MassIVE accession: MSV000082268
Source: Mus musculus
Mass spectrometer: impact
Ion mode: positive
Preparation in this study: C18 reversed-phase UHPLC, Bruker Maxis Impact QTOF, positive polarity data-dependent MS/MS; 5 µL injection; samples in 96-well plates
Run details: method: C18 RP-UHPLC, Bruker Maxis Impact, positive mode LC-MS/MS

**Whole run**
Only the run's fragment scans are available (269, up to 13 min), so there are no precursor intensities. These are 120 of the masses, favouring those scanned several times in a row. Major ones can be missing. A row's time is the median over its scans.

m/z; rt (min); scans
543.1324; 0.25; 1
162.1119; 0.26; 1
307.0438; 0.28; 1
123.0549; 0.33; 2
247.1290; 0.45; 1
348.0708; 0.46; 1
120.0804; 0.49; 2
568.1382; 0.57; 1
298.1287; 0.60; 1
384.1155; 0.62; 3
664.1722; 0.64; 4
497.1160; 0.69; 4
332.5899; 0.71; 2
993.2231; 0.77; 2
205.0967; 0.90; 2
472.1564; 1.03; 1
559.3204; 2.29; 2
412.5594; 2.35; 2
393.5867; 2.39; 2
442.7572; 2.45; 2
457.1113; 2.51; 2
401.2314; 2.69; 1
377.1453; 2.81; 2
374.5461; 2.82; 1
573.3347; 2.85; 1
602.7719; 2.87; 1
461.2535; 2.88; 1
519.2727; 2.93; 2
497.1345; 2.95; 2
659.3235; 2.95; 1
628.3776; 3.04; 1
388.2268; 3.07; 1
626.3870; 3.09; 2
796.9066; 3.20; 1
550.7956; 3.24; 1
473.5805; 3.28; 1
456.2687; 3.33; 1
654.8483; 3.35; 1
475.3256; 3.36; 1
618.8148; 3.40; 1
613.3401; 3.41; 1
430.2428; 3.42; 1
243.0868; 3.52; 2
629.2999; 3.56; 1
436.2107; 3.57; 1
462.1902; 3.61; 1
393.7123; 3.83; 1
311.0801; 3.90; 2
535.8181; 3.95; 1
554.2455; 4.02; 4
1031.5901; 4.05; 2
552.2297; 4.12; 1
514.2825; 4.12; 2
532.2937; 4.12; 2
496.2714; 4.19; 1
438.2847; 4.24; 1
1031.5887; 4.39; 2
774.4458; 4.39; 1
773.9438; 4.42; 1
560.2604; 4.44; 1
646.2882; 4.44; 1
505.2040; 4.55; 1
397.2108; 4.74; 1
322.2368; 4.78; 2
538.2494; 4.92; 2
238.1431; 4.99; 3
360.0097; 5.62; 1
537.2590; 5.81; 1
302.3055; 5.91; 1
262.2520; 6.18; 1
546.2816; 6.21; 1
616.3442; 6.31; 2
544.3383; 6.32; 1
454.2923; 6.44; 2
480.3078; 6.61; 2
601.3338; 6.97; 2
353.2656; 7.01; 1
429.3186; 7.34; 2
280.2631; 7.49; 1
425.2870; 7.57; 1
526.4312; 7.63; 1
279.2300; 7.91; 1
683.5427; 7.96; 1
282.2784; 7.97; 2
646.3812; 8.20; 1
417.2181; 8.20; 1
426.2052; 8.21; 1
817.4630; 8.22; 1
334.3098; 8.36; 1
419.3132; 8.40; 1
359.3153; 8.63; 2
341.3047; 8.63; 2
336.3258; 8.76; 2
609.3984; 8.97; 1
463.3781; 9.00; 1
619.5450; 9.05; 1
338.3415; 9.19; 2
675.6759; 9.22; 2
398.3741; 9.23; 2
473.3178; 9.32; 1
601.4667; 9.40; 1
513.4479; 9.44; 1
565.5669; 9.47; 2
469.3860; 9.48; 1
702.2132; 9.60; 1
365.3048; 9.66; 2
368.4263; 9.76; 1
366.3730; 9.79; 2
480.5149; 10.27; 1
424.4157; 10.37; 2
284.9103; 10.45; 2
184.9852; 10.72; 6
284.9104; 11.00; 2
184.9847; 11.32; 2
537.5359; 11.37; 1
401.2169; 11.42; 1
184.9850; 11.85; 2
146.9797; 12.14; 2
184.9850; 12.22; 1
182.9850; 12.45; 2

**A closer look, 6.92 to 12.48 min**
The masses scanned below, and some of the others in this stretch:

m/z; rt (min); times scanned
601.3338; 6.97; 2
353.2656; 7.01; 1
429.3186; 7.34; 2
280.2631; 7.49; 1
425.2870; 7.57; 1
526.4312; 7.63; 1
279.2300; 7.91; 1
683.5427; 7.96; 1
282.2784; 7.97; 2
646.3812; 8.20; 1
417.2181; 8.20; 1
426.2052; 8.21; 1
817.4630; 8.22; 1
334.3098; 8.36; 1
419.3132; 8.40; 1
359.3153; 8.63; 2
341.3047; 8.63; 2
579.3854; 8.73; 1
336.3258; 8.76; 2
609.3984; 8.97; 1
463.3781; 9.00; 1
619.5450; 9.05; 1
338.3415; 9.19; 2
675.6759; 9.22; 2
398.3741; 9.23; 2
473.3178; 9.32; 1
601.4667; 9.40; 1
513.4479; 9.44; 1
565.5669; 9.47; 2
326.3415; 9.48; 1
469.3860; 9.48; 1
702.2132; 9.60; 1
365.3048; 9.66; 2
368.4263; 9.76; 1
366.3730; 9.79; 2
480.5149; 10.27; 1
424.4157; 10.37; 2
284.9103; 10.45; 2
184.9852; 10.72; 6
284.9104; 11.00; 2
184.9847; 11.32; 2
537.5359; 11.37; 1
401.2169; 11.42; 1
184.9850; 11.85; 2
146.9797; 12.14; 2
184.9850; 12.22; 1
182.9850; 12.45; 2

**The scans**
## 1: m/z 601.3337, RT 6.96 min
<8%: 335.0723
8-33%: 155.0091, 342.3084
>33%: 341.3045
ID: Fragment formulas: 341.3045 C21H41O3+, 335.0723 C9H20O11P+, 155.0091 C3H8O5P+. Likely the lipid LPI 18:0 (C27H53O12P, [M+H]+).

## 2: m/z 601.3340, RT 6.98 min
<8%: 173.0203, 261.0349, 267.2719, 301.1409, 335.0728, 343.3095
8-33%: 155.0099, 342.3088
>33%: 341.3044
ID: Assigned product ions: 341.3044 C21H41O3+, 335.0728 C9H20O11P+, 261.0349 C6H14O9P+, 173.0203 C3H10O6P+, 155.0099 C3H8O5P+. Likely the lipid LPI 18:0 (C27H53O12P, [M+H]+).

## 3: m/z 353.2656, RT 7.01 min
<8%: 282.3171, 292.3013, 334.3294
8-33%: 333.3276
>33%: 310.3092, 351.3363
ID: Composition C19H38NaO4+; not identified further. This ion alone may not settle the call. Much of the strong signal is not assigned to this ion.

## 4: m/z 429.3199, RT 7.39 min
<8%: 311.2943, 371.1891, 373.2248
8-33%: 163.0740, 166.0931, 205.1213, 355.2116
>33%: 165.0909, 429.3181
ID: Ion formula probably C24H45O6+. A better scan would help confirm this.

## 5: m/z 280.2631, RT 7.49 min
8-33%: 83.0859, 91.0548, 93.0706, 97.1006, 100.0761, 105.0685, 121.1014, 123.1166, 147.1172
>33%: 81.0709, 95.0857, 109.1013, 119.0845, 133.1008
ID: Peaks explained: 119.0845 C9H11+, 109.1013 C8H13+, 95.0857 C7H11+. Tentatively the lipid FA 18:2 amide (C18H33NO, [M+H]+).

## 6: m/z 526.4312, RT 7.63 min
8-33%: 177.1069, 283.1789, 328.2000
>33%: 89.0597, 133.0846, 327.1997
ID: Likely formula C27H56O8 ([M+NH4]+, ion C27H60NO8+). A better scan would help confirm this.
Chance of each structure for C27H56O8 [M+NH4]+:
CCCCCCCCCCCCCOCCOCCOCCOCCOCCOCCOCCO, p=16%
CCCCCCCCCCCC(C)OCCOCCOCCOCCOCCOCCOCCO (in silico), p=5%
none of these, p=79%

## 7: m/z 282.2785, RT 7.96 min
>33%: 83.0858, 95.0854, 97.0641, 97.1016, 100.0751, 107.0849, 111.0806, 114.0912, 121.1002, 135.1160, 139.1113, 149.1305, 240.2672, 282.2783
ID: Assigned product ions: 135.1160 C10H15+, 83.0858 C6H11+. Likely formula C18H35NO ([M+H]+, ion C18H36NO+).

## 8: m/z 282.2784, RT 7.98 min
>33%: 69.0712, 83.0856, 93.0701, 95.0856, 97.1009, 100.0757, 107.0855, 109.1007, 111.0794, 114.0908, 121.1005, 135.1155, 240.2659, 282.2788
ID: Peaks explained: 135.1155 C10H15+, 97.1009 C7H13+, 95.0856 C7H11+, 83.0856 C6H11+. Tentatively the lipid FA 18:1 amide (C18H35NO, [M+H]+).

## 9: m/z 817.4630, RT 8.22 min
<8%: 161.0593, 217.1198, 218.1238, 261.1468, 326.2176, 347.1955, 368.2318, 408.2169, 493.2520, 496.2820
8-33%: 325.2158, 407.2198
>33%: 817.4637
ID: Likely formula C50H66O8 ([M+Na]+, ion C50H66NaO8+). A better scan would help confirm this.
Chance of each structure for C50H66O8 [M+Na]+:
CC(C)(C)c1cc(C(C)(CC(=O)OCCOC(=O)CC(C)(c2ccc(O)c(C(C)(C)C)c2)c2ccc(O)c(C(C)(C)C)c2)c2ccc(O)c(C(C)(C)C)c2)ccc1O, p=37%
CC(C)(C)c1cc(O)ccc1C(C)(CC(=O)OCCOC(=O)CC(C)(c1ccc(O)cc1C(C)(C)C)c1ccc(O)cc1C(C)(C)C)c1ccc(O)cc1C(C)(C)C, p=5%
none of these, p=58%

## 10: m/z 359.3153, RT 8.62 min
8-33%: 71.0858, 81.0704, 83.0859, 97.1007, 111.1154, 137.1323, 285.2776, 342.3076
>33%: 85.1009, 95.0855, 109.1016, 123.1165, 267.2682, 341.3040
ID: Assigned ions: 341.3040 C21H41O3+, 267.2682 C18H35O+, 123.1165 C9H15+, 109.1016 C8H13+, 95.0855 C7H11+, 85.1009 C6H13+. Likely the lipid MG 18:0 (C21H42O4, [M+H]+).

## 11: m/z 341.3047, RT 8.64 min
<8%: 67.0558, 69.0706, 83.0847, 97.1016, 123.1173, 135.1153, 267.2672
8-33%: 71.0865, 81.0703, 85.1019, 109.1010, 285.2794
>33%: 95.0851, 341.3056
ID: Comes out with scan 10, and together they fit one molecule, C21H42O4, as [M+H]+ there and [M+H-H2O]+ here. Likely the lipid MG 18:0 (C21H42O4, [M+H-H2O]+).

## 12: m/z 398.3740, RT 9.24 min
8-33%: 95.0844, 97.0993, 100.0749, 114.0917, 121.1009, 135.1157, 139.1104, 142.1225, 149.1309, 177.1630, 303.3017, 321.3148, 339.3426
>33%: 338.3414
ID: Ranked ion formulas (unconfirmed): C23H48N3O2+ 0.20. Fragments with one fitting formula: 142.1225 C8H16NO+, 135.1157 C10H15+, 121.1009 C9H13+, 114.0917 C6H12NO+.

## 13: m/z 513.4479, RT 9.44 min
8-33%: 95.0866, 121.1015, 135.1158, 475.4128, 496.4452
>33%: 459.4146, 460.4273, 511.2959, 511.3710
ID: Mass differences fit 3 H2O to 459.4146. Fragments with one fitting formula: 135.1158 C10H15+.

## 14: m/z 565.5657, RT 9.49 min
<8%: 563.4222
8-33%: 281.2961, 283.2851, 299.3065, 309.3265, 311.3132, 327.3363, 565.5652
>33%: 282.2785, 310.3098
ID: Assigned product ions: 327.3363 C20H43N2O+, 310.3098 C20H40NO+, 282.2785 C18H36NO+. [M+H]+ of C36H72N2O2; probably N-[2-(hexadecanoylamino)ethyl]octadecanamide, CCCCCCCCCCCCCCCCCC(=O)NCCNC(=O)CCCCCCCCCCCCCCC or a near isomer.

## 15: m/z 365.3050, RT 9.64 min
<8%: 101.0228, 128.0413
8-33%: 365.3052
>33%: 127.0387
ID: Assigned ions: 127.0387 C6H7O3+, 101.0228 C4H5O3+. Ion formula probably C23H41O3+.
Chance of each structure for C23H40O3 [M+H]+:
3-(7-butyltridecan-7-yloxy)benzene-1,2-diol, CCCCCCC(CCCC)(CCCCCC)Oc1cccc(O)c1O, p=7%
3-(5-butyltridecan-5-yloxy)benzene-1,2-diol, CCCCCCCCC(CCCC)(CCCC)Oc1cccc(O)c1O, p=5%
none of these, p=88%

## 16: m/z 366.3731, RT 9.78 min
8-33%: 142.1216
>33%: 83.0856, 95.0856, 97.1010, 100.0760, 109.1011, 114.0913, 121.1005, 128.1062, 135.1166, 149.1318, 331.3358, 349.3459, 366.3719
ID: Assigned ions: 149.1318 C11H17+, 135.1166 C10H15+. Tentatively the lipid FA 24:1 amide (C24H47NO, [M+H]+).

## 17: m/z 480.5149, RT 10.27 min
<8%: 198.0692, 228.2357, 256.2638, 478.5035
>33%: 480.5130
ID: Ion formula probably C32H66NO+. A better scan would help confirm this.

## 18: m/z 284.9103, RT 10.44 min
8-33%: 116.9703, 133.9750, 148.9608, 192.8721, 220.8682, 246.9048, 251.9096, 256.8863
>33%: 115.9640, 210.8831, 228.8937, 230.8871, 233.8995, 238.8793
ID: Reads as inorganic or metal-containing ion.

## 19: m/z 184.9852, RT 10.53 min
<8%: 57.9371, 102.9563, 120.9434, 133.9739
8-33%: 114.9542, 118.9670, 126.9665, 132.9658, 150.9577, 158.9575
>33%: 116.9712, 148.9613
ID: Reads as inorganic or metal-containing ion.

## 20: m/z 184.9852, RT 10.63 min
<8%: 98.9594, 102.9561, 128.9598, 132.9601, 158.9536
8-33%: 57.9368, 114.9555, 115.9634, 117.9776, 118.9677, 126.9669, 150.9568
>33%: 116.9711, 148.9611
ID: Reads as inorganic or metal-containing ion.

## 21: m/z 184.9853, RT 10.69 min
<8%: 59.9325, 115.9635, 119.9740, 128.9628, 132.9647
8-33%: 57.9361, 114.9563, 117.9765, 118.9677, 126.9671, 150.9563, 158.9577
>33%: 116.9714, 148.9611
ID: Reads as inorganic or metal-containing ion.

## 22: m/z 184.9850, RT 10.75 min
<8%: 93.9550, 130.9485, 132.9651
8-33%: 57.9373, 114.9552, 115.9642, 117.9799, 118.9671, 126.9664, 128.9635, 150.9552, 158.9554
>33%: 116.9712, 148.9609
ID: Reads as inorganic or metal-containing ion.

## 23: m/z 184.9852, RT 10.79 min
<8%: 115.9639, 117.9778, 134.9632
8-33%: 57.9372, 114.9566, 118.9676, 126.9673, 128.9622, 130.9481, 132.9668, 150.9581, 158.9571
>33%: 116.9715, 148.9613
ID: Reads as inorganic or metal-containing ion.

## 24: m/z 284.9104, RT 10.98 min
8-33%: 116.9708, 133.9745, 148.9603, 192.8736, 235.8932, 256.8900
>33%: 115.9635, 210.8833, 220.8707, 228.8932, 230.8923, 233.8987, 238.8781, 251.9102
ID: Reads as inorganic or metal-containing ion.

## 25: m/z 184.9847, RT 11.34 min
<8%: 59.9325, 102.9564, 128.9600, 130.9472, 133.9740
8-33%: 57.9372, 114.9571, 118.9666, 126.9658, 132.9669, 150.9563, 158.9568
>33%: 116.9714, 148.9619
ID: Reads as inorganic or metal-containing ion.

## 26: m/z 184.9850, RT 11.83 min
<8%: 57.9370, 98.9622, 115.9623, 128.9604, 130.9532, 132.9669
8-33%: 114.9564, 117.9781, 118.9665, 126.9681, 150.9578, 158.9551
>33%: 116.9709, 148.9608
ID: Reads as inorganic or metal-containing ion.

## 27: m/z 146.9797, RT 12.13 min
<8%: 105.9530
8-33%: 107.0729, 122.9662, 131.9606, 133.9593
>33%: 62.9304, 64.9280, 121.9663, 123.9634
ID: Reads as inorganic or metal-containing ion.

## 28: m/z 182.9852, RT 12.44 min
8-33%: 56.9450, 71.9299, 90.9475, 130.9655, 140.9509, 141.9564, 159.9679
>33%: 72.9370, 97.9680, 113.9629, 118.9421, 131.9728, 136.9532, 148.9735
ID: Reads as inorganic or metal-containing ion.

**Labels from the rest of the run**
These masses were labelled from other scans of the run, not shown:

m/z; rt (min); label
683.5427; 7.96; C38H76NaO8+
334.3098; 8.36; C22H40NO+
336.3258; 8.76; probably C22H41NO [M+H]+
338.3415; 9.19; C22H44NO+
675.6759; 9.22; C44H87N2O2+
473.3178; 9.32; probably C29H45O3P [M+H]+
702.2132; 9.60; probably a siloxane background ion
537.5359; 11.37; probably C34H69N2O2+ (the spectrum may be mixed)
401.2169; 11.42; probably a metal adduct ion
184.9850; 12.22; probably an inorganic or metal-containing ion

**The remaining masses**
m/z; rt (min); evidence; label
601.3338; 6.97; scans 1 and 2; likely LPI 18:0, C27H53O12P [M+H]+
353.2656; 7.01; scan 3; probably C19H38NaO4+ (the spectrum may be mixed)
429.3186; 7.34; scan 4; tentatively C24H45O6+
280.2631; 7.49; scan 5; tentatively FA 18:2 amide, C18H33NO [M+H]+
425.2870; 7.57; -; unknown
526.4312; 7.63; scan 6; probably C27H56O8 [M+NH4]+
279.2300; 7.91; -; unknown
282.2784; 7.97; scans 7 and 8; tentatively FA 18:1 amide, C18H35NO [M+H]+, usually a lab contaminant
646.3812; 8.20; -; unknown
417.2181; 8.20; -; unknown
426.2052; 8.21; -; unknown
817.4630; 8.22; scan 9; probably C50H66O8 [M+Na]+
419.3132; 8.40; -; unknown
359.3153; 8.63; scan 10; likely MG 18:0, C21H42O4 [M+H]+
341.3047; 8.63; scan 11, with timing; probably [M+H-H2O]+ of the molecule that gives 359.3153 (likely MG 18:0)
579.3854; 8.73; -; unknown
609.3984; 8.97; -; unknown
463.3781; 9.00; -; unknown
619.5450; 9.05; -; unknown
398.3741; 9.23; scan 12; unknown
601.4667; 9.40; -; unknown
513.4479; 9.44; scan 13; unknown
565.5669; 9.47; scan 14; likely N-[2-(hexadecanoylamino)ethyl]octadecanamide or an isomer, C36H72N2O2 [M+H]+, usually a lab contaminant
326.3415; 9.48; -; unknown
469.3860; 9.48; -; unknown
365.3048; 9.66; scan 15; tentatively C23H41O3+
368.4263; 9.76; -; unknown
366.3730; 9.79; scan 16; tentatively FA 24:1 amide, C24H47NO [M+H]+, usually a lab contaminant
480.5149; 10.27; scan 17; tentatively C32H66NO+
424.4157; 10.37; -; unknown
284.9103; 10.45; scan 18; probably an inorganic or metal-containing ion
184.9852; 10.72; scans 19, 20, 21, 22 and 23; probably an inorganic or metal-containing ion
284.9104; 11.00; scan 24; probably an inorganic or metal-containing ion
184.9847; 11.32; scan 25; probably an inorganic or metal-containing ion
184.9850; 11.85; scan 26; probably an inorganic or metal-containing ion
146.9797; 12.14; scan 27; probably an inorganic or metal-containing ion
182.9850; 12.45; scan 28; probably an inorganic or metal-containing ion

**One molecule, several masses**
- At 8.63 min, 2 masses probably come from one molecule, likely MG 18:0 (C21H42O4): 359.3153 [M+H]+ and 341.3047 [M+H-H2O]+.